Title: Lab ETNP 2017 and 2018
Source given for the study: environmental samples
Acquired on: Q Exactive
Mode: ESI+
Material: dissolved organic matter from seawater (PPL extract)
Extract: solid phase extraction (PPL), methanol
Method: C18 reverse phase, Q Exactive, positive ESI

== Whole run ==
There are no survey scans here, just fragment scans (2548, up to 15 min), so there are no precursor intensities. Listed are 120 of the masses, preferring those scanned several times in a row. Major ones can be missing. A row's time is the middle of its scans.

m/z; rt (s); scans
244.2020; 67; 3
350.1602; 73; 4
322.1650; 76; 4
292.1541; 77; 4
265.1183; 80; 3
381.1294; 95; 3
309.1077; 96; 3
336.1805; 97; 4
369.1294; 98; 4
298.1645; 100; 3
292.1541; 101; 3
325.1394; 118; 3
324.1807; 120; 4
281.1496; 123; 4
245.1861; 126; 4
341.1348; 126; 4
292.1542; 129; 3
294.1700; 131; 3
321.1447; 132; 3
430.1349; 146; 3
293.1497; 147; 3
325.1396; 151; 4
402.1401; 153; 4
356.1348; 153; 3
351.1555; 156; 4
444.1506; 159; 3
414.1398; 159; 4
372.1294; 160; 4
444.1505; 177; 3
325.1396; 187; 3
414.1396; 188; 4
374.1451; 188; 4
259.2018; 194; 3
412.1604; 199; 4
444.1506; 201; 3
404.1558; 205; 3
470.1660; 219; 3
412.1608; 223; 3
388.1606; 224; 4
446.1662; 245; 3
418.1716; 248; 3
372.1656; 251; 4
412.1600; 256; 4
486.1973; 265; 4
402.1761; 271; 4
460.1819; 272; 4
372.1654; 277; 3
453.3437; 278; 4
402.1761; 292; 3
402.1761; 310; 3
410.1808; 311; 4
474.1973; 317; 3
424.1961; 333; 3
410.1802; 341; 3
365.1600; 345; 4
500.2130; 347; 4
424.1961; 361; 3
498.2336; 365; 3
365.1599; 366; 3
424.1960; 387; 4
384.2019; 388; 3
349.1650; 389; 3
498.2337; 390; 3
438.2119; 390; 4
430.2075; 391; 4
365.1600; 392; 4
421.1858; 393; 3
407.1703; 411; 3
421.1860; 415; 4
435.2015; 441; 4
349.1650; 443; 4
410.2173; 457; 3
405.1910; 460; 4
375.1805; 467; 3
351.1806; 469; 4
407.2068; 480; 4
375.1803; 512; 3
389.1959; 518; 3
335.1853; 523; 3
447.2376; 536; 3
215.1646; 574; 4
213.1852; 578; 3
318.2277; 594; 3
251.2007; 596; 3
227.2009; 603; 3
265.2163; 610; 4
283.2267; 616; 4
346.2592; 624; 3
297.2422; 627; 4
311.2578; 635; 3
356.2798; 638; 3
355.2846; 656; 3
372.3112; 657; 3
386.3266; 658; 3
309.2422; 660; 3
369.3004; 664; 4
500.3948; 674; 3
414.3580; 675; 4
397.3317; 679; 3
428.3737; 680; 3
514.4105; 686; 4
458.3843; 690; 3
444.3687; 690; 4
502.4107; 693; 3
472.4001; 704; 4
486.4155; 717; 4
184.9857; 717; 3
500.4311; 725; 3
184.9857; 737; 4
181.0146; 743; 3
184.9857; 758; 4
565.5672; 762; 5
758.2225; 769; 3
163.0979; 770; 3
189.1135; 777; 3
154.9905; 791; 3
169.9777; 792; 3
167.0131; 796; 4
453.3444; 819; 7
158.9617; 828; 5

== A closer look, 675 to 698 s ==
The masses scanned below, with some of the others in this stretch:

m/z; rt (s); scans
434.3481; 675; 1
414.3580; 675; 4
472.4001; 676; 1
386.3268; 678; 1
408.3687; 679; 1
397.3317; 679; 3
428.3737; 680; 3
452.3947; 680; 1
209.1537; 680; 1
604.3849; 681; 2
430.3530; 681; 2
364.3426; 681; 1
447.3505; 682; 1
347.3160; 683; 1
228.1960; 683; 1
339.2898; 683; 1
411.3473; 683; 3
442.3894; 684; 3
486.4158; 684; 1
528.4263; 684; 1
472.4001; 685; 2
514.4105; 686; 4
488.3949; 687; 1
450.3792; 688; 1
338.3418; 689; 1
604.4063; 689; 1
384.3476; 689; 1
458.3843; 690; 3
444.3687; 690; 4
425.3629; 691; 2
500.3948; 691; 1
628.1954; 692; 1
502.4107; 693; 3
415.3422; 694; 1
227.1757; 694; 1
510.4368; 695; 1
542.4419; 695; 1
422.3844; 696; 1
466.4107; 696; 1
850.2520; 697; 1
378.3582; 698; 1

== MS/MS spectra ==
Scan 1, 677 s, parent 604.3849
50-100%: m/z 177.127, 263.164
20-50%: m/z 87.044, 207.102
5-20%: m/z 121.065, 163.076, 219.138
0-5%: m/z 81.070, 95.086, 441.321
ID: Ion formula C34H54NO8+; adduct and structure open. (p = 0.98). Class: Benzene and substituted derivatives.
Peak formulas, by exact mass:
87.044: C4H7O2+
121.065: C8H9O+
163.076: C10H11O2+
177.127: C12H17O+
207.102: C12H15O3+
219.138: C14H19O2+
263.164: C16H23O3+

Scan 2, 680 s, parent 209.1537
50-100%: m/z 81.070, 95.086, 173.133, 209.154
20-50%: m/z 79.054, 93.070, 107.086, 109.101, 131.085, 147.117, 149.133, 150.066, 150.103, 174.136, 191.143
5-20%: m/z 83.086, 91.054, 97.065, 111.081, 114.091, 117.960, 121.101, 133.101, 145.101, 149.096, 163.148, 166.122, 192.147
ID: Ion formula C13H21O2+; adduct and structure open. (p = 1.00).
Peak formulas, by exact mass:
79.054: C6H7+ (C7H14O2 lost)
81.070: C6H9+ (C7H12O2 lost)
83.086: C6H11+ (C7H10O2 lost)
91.054: C7H7+ (C6H14O2 lost)
93.070: C7H9+ (C6H12O2 lost)
95.086: C7H11+ (C6H10O2 lost)
97.065: C6H9O+ (C7H12O lost)
107.086: C8H11+ (C5H10O2 lost)
109.101: C8H13+ (C5H8O2 lost)
111.081: C7H11O+ (C6H10O lost)
121.101: C9H13+ (C4H8O2 lost)
131.085: C10H11+
133.101: C10H13+ (C3H8O2 lost)
145.101: C11H13+
147.117: C11H15+ (C2H6O2 lost)
149.096: C10H13O+ (C3H8O lost)
149.133: C11H17+ (C2H4O2 lost)
163.148: C12H19+ (CH2O2 lost)
173.133: C13H17+ (2 H2O lost)
191.143: C13H19O+ (H2O lost)
209.154: C13H21O2+ (precursor)

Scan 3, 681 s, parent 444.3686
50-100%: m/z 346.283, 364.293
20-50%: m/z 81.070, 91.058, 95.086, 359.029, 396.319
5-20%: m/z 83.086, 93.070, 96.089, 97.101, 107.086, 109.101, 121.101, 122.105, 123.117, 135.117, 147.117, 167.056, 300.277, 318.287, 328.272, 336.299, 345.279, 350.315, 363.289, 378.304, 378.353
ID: Tentative composition C25H50NO5+. Much of the strong signal is not assigned to this ion.

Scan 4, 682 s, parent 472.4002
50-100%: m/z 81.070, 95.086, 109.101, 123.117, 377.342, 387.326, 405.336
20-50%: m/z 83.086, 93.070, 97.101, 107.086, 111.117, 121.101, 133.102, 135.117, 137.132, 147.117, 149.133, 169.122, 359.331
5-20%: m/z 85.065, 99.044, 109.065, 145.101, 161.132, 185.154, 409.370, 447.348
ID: Ion formula C27H54NO5+; adduct and structure open. (p = 1.00).
Peak formulas, by exact mass:
81.070: C6H9+
83.086: C6H11+
85.065: C5H9O+
93.070: C7H9+
95.086: C7H11+
97.101: C7H13+
99.044: C5H7O2+
107.086: C8H11+
109.065: C7H9O+
109.101: C8H13+
111.117: C8H15+
121.101: C9H13+
123.117: C9H15+
133.102: C10H13+
135.117: C10H15+
137.132: C10H17+
145.101: C11H13+
147.117: C11H15+
149.133: C11H17+
161.132: C12H17+
169.122: C10H17O2+
185.154: C11H21O2+
359.331: C25H43O+
377.342: C25H45O2+
387.326: C26H43O2+
405.336: C26H45O3+

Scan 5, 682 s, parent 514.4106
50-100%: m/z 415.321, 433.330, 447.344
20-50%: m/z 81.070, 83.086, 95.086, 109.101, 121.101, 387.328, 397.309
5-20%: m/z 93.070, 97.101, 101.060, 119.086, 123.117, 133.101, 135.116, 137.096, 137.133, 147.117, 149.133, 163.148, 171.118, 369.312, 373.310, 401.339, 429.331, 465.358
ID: Ion C29H56NO6+, likely [M+NH4]+ of C29H52O6; structure open. (p = 0.99).
Peak formulas, by exact mass:
81.070: C6H9+
83.086: C6H11+
93.070: C7H9+
95.086: C7H11+
97.101: C7H13+
101.060: C5H9O2+
109.101: C8H13+
119.086: C9H11+
121.101: C9H13+
123.117: C9H15+
133.101: C10H13+
135.116: C10H15+
137.096: C9H13O+
137.133: C10H17+
147.117: C11H15+
149.133: C11H17+
163.148: C12H19+
171.118: C13H15+
397.309: C27H41O2+
415.321: C27H43O3+
433.330: C27H45O4+
465.358: C28H49O5+

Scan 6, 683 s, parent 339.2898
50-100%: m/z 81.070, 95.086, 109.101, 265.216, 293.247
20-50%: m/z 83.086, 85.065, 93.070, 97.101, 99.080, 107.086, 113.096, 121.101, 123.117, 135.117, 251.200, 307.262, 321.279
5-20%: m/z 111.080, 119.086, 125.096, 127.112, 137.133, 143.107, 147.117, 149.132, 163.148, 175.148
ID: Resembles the [M+H]+ spectrum of FA 18:1 (m/z 283.2632); the precursor differs by +C3H4O. So [M+H]+ of C21H38O3. The scaffold is a hypothesis.
Peak formulas, by exact mass:
81.070: C6H9+
83.086: C6H11+
85.065: C5H9O+
93.070: C7H9+
95.086: C7H11+
97.101: C7H13+
99.080: C6H11O+
107.086: C8H11+
109.101: C8H13+
111.080: C7H11O+
113.096: C7H13O+
119.086: C9H11+
121.101: C9H13+
123.117: C9H15+
125.096: C8H13O+
127.112: C8H15O+
135.117: C10H15+
137.133: C10H17+
147.117: C11H15+
149.132: C11H17+ (C10H22O3 lost)
163.148: C12H19+ (C9H20O3 lost)
265.216: C17H29O2+ (C4H10O lost)
321.279: C21H37O2+ (H2O lost)

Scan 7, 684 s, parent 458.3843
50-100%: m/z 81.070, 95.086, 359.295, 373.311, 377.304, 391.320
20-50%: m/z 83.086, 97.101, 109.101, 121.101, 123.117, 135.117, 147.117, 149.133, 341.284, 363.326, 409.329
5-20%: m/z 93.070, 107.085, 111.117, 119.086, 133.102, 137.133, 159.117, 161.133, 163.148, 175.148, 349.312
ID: Ion formula C26H52NO5+; adduct and structure open. (p = 1.00).
Peak formulas, by exact mass:
81.070: C6H9+
83.086: C6H11+
93.070: C7H9+
95.086: C7H11+
97.101: C7H13+
107.085: C8H11+
109.101: C8H13+
111.117: C8H15+
119.086: C9H11+
121.101: C9H13+
123.117: C9H15+
133.102: C10H13+
135.117: C10H15+
137.133: C10H17+
147.117: C11H15+
149.133: C11H17+
159.117: C12H15+
161.133: C12H17+
163.148: C12H19+
175.148: C13H19+
341.284: C24H37O+
359.295: C24H39O2+
363.326: C24H43O2+
373.311: C25H41O2+
377.304: C24H41O3+
391.320: C25H43O3+

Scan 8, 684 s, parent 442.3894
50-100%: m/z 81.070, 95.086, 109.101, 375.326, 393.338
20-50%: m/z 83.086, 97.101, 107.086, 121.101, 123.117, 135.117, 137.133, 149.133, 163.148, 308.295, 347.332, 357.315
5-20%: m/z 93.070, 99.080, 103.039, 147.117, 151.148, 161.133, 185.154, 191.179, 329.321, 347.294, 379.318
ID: Ion formula C26H52NO4+; adduct and structure open. (p = 1.00).
Peak formulas, by exact mass:
81.070: C6H9+
83.086: C6H11+
93.070: C7H9+
95.086: C7H11+
97.101: C7H13+
99.080: C6H11O+
103.039: C4H7O3+
107.086: C8H11+
109.101: C8H13+
121.101: C9H13+
123.117: C9H15+
135.117: C10H15+
137.133: C10H17+
147.117: C11H15+
149.133: C11H17+
151.148: C11H19+
161.133: C12H17+
163.148: C12H19+
185.154: C11H21O2+
191.179: C14H23+
308.295: C20H38NO+ (C6H14O3 lost)
329.321: C24H41+
347.294: C23H39O2+
347.332: C24H43O+
357.315: C25H41O+
375.326: C25H43O2+
393.338: C25H45O3+

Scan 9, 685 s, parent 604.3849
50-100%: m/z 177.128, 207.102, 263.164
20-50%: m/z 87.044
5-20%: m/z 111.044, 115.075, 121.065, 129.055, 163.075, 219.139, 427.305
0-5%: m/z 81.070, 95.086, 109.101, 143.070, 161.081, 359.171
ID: Likely Cc1cc(CCC(=O)OCCOCCOCCOC(=O)CCc2cc(C)c(O)c(C(C)(C)C)c2)cc(C(C)(C)C)c1O (C34H50O8, [M+NH4]+). (p = 0.82).
Peak formulas, by exact mass:
81.070: C6H9+
87.044: C4H7O2+
95.086: C7H11+
111.044: C6H7O2+
115.075: C6H11O2+
121.065: C8H9O+
129.055: C6H9O3+
143.070: C7H11O3+
163.075: C10H11O2+
177.128: C12H17O+ from *Cc1cc(C)c(O)c(C(C)(C)C)c1
207.102: C12H15O3+
219.139: C14H19O2+ from *C(=O)CCc1cc(C)c(O)c(C(C)(C)C)c1
263.164: C16H23O3+ from *CCOC(=O)CCc1cc(C)c(O)c(C(C)(C)C)c1
427.305: C24H43O6+ (C10H11NO2 lost)
Possible structures for C34H50O8 [M+NH4]+ (probability):
Cc1cc(CCC(=O)OCCOCCOCCOC(=O)CCc2cc(C)c(O)c(C(C)(C)C)c2)cc(C(C)(C)C)c1O (0.82)
not listed (0.18)

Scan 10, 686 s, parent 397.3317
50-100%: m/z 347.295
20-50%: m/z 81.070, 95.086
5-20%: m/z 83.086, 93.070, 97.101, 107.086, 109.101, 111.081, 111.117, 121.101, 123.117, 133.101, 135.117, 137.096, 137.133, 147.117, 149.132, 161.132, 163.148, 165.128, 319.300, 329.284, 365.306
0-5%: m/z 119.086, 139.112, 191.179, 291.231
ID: Ion formula C24H45O4+; adduct and structure open. (p = 0.99).
Peak formulas, by exact mass:
81.070: C6H9+
83.086: C6H11+
93.070: C7H9+
95.086: C7H11+
97.101: C7H13+
107.086: C8H11+
109.101: C8H13+
111.081: C7H11O+
111.117: C8H15+
119.086: C9H11+
121.101: C9H13+
123.117: C9H15+
133.101: C10H13+
135.117: C10H15+
137.096: C9H13O+
137.133: C10H17+
147.117: C11H15+
149.132: C11H17+
161.132: C12H17+
163.148: C12H19+
165.128: C11H17O+
319.300: C22H39O+ (C2H6O3 lost)
329.284: C23H37O+
347.295: C23H39O2+
365.306: C23H41O3+ (CH4O lost)

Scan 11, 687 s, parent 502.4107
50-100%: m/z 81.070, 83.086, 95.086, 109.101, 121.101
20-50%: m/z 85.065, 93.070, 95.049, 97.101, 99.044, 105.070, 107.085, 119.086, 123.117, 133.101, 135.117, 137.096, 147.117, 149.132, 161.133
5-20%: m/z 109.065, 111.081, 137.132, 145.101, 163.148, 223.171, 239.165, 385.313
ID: Tentative composition C28H56NO6+. (p = 0.56).
Peak formulas, by exact mass:
81.070: C6H9+
83.086: C6H11+
85.065: C5H9O+
93.070: C7H9+
95.049: C6H7O+
95.086: C7H11+
97.101: C7H13+
99.044: C5H7O2+
105.070: C8H9+
107.085: C8H11+
109.065: C7H9O+
109.101: C8H13+
111.081: C7H11O+
119.086: C9H11+
121.101: C9H13+
123.117: C9H15+
133.101: C10H13+
135.117: C10H15+
137.096: C9H13O+
137.132: C10H17+
145.101: C11H13+
147.117: C11H15+
149.132: C11H17+
161.133: C12H17+
163.148: C12H19+
239.165: C14H23O3+

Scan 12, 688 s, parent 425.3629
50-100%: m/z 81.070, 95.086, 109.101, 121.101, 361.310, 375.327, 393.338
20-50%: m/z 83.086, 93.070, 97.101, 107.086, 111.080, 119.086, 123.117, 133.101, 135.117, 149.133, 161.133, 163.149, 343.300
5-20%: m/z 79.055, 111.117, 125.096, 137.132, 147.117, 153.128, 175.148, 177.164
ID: Ion formula C26H49O4+; adduct and structure open. (p = 1.00). Class: Fatty Acyls.
Peak formulas, by exact mass:
79.055: C6H7+
81.070: C6H9+
83.086: C6H11+
93.070: C7H9+
95.086: C7H11+
97.101: C7H13+
107.086: C8H11+
109.101: C8H13+
111.080: C7H11O+
111.117: C8H15+
119.086: C9H11+
121.101: C9H13+
123.117: C9H15+
125.096: C8H13O+
133.101: C10H13+
135.117: C10H15+
137.132: C10H17+
147.117: C11H15+
149.133: C11H17+
153.128: C10H17O+
161.133: C12H17+
163.149: C12H19+
175.148: C13H19+
177.164: C13H21+
343.300: C24H39O+
361.310: C24H41O2+
375.327: C25H43O2+

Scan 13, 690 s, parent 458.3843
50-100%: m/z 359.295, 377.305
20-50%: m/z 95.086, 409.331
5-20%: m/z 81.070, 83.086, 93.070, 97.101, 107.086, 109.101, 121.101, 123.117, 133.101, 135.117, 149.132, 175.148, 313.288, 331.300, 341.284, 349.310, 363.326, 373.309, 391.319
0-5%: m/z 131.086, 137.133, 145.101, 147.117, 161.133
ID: Ion C26H52NO5+, likely [M+NH4]+ of C26H48O5; structure open. (p = 0.99).
Peak formulas, by exact mass:
81.070: C6H9+
83.086: C6H11+
93.070: C7H9+
95.086: C7H11+
97.101: C7H13+
107.086: C8H11+
109.101: C8H13+
121.101: C9H13+
123.117: C9H15+
131.086: C10H11+
133.101: C10H13+
135.117: C10H15+
137.133: C10H17+
145.101: C11H13+
147.117: C11H15+
149.132: C11H17+
161.133: C12H17+
175.148: C13H19+
331.300: C23H39O+
341.284: C24H37O+
349.310: C23H41O2+
359.295: C24H39O2+
363.326: C24H43O2+
377.305: C24H41O3+
409.331: C25H45O4+

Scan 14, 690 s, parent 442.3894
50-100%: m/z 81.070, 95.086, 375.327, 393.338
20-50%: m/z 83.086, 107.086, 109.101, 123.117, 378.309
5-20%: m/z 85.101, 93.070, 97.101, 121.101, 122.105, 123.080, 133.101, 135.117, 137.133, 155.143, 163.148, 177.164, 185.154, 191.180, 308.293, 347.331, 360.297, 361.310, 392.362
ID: Ion formula C26H52NO4+; adduct and structure open. (p = 1.00).
Peak formulas, by exact mass:
81.070: C6H9+
83.086: C6H11+
85.101: C6H13+
93.070: C7H9+
95.086: C7H11+
97.101: C7H13+
107.086: C8H11+
109.101: C8H13+
121.101: C9H13+
123.080: C8H11O+
123.117: C9H15+
133.101: C10H13+
135.117: C10H15+
137.133: C10H17+
155.143: C10H19O+
163.148: C12H19+
177.164: C13H21+
185.154: C11H21O2+
191.180: C14H23+
347.331: C24H43O+
361.310: C24H41O2+
375.327: C25H43O2+

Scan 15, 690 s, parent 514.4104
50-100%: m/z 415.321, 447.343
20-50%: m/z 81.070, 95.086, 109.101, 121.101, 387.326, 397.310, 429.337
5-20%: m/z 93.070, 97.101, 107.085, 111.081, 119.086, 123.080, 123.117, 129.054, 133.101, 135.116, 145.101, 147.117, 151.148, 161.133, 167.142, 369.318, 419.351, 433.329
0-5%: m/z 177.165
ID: Ion C29H56NO6+, likely [M+NH4]+ of C29H52O6; structure open. (p = 0.97).
Peak formulas, by exact mass:
81.070: C6H9+
93.070: C7H9+
95.086: C7H11+
97.101: C7H13+
107.085: C8H11+
109.101: C8H13+
111.081: C7H11O+
119.086: C9H11+
121.101: C9H13+
123.080: C8H11O+
123.117: C9H15+
129.054: C6H9O3+
133.101: C10H13+
135.116: C10H15+
145.101: C11H13+
147.117: C11H15+
151.148: C11H19+
161.133: C12H17+
167.142: C11H19O+
177.165: C13H21+
387.326: C26H43O2+
397.310: C27H41O2+
415.321: C27H43O3+
429.337: C28H45O3+

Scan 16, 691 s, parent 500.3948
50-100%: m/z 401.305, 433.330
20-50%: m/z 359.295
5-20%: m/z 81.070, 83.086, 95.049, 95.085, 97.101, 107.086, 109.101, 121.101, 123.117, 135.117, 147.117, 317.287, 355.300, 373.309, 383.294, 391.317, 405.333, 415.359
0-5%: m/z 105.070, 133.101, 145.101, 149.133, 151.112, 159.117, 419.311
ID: Ion C28H54NO6+, likely [M+NH4]+ of C28H50O6; structure open. (p = 0.96).
Peak formulas, by exact mass:
81.070: C6H9+
83.086: C6H11+
95.049: C6H7O+
95.085: C7H11+
97.101: C7H13+
107.086: C8H11+
109.101: C8H13+
121.101: C9H13+
123.117: C9H15+
133.101: C10H13+
135.117: C10H15+
147.117: C11H15+
355.300: C25H39O+
383.294: C26H39O2+
401.305: C26H41O3+
433.330: C27H45O4+

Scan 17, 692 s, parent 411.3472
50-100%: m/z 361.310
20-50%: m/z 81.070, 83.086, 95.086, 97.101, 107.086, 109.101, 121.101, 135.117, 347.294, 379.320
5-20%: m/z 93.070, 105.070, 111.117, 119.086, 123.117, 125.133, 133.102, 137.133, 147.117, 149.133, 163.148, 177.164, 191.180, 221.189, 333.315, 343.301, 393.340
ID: Ion formula C25H47O4+; adduct and structure open. (p = 0.99).
Peak formulas, by exact mass:
81.070: C6H9+
83.086: C6H11+
93.070: C7H9+
95.086: C7H11+
97.101: C7H13+
105.070: C8H9+
107.086: C8H11+
109.101: C8H13+
111.117: C8H15+
119.086: C9H11+
121.101: C9H13+
123.117: C9H15+
125.133: C9H17+
133.102: C10H13+
135.117: C10H15+
137.133: C10H17+
147.117: C11H15+
149.133: C11H17+
163.148: C12H19+
177.164: C13H21+
191.180: C14H23+
333.315: C23H41O+ (C2H6O3 lost)
343.301: C24H39O+
347.294: C23H39O2+
361.310: C24H41O2+
379.320: C24H43O3+ (CH4O lost)

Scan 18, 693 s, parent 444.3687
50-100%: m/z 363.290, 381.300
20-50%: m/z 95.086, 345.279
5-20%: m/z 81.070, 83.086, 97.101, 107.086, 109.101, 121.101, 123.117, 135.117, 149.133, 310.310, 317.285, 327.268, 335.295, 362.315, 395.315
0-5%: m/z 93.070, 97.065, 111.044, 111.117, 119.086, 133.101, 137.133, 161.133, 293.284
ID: Ion formula C25H50NO5+; adduct and structure open. (p = 1.00).
Peak formulas, by exact mass:
81.070: C6H9+
83.086: C6H11+
93.070: C7H9+
95.086: C7H11+
97.065: C6H9O+
97.101: C7H13+
107.086: C8H11+
109.101: C8H13+
111.044: C6H7O2+
119.086: C9H11+
121.101: C9H13+
123.117: C9H15+
133.101: C10H13+
135.117: C10H15+
137.133: C10H17+
149.133: C11H17+
161.133: C12H17+
293.284: C20H37O+ (C5H13NO4 lost)
310.310: C20H40NO+ (C5H10O4 lost)
317.285: C22H37O+
327.268: C23H35O+
335.295: C22H39O2+
345.279: C23H37O2+
363.290: C23H39O3+
381.300: C23H41O4+
395.315: C24H43O4+

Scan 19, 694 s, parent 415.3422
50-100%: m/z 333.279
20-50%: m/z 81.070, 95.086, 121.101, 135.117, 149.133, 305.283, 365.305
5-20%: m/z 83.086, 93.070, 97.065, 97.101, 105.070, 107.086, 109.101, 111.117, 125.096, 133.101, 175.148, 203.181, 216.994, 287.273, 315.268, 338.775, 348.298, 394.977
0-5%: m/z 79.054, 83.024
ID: Ion C24H47O5+, likely [M+H]+ of C24H46O5; structure open. (p = 0.97).
Peak formulas, by exact mass:
79.054: C6H7+
81.070: C6H9+
83.086: C6H11+
93.070: C7H9+
95.086: C7H11+
97.065: C6H9O+
97.101: C7H13+
105.070: C8H9+
107.086: C8H11+
109.101: C8H13+
111.117: C8H15+
121.101: C9H13+
125.096: C8H13O+
133.101: C10H13+
135.117: C10H15+
149.133: C11H17+
175.148: C13H19+
287.273: C21H35+
315.268: C22H35O+
333.279: C22H37O2+
365.305: C23H41O3+

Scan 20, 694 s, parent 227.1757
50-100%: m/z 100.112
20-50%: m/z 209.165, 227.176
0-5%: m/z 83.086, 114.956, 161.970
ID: Ion formula C12H23N2O2+; adduct and structure open. (p = 1.00).
Peak formulas, by exact mass:
83.086: C6H11+ (C6H12N2O2 lost)
100.112: C6H14N+ (C6H9NO2 lost)
209.165: C12H21N2O+ (H2O lost)
227.176: C12H23N2O2+ (precursor)

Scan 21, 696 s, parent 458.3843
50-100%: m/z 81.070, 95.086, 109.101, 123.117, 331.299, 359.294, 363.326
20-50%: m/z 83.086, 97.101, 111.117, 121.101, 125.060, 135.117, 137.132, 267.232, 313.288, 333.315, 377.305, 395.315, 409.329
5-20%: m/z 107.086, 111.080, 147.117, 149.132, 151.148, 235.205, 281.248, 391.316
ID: Ion formula C26H52NO5+; adduct and structure open. (p = 1.00).
Peak formulas, by exact mass:
81.070: C6H9+
83.086: C6H11+
95.086: C7H11+
97.101: C7H13+
107.086: C8H11+
109.101: C8H13+
111.080: C7H11O+
111.117: C8H15+
121.101: C9H13+
123.117: C9H15+
125.060: C7H9O2+
135.117: C10H15+
137.132: C10H17+
147.117: C11H15+
149.132: C11H17+
151.148: C11H19+
235.205: C16H27O+
267.232: C17H31O2+ (C9H21NO3 lost)
281.248: C18H33O2+ (C8H19NO3 lost)
313.288: C23H37+
331.299: C23H39O+
333.315: C23H41O+
359.294: C24H39O2+
363.326: C24H43O2+
377.305: C24H41O3+
395.315: C24H43O4+

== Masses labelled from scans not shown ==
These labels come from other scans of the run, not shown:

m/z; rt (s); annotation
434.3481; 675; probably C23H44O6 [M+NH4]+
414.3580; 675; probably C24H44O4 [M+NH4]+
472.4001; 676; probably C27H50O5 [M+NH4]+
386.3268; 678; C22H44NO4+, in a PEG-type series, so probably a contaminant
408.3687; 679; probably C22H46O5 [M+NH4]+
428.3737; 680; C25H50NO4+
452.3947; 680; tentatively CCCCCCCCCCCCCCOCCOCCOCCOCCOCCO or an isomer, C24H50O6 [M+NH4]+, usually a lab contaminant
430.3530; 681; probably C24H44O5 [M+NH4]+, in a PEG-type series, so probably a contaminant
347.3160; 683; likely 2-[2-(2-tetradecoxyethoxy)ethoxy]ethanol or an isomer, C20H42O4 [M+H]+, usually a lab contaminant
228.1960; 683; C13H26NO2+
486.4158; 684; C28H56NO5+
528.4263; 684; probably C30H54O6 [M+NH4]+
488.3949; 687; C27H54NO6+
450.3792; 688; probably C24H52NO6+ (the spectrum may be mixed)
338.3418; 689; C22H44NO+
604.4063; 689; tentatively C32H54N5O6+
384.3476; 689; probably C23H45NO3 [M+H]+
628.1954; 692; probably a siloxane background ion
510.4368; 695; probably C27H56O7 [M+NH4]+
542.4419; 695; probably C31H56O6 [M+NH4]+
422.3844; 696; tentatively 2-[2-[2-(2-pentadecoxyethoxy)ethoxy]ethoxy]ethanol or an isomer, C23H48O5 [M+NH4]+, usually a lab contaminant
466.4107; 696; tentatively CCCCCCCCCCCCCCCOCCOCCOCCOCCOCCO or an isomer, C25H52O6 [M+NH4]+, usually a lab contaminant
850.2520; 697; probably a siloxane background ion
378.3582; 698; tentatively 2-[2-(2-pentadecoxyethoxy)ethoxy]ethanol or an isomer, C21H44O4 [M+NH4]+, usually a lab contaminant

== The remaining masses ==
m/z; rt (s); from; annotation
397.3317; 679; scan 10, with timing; probably [M+H]+ of the molecule that gives 414.3580 (C24H44O4)
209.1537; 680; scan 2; C13H21O2+
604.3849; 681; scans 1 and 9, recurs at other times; likely Cc1cc(CCC(=O)OCCOCCOCCOC(=O)CCc2cc(C)c(O)c(C(C)(C)C)c2)cc(C(C)(C)C)c1O, C34H50O8 [M+NH4]+, usually a lab contaminant (perhaps background, or a peak's tail)
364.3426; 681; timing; probably [M+NH4]+ of the molecule that gives 347.3160 (likely 2-[2-(2-tetradecoxyethoxy)ethoxy]ethanol or an isomer), usually a lab contaminant
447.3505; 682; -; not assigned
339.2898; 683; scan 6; probably C21H38O3 [M+H]+
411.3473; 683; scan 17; C25H47O4+
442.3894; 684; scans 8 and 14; C26H52NO4+
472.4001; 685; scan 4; C27H54NO5+
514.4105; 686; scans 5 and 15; probably C29H52O6 [M+NH4]+
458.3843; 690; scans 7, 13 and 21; probably C26H48O5 [M+NH4]+
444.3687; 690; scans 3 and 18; tentatively C25H50NO5+ (the spectrum may be mixed)
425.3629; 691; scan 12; C26H49O4+
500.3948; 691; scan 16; probably C28H50O6 [M+NH4]+
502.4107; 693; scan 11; tentatively C28H56NO6+
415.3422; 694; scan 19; probably C24H46O5 [M+H]+
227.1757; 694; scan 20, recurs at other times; C12H23N2O2+ (perhaps background, or a peak's tail)

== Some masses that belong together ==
- At 675 s, 2 masses probably come from one molecule, C24H44O4: 414.3580 [M+NH4]+ and 397.3317 [M+H]+.
- At 683 s, 2 masses probably come from one molecule, likely 2-[2-(2-tetradecoxyethoxy)ethoxy]ethanol or an isomer (C20H42O4), usually a lab contaminant: 347.3160 [M+H]+ and 364.3426 [M+NH4]+.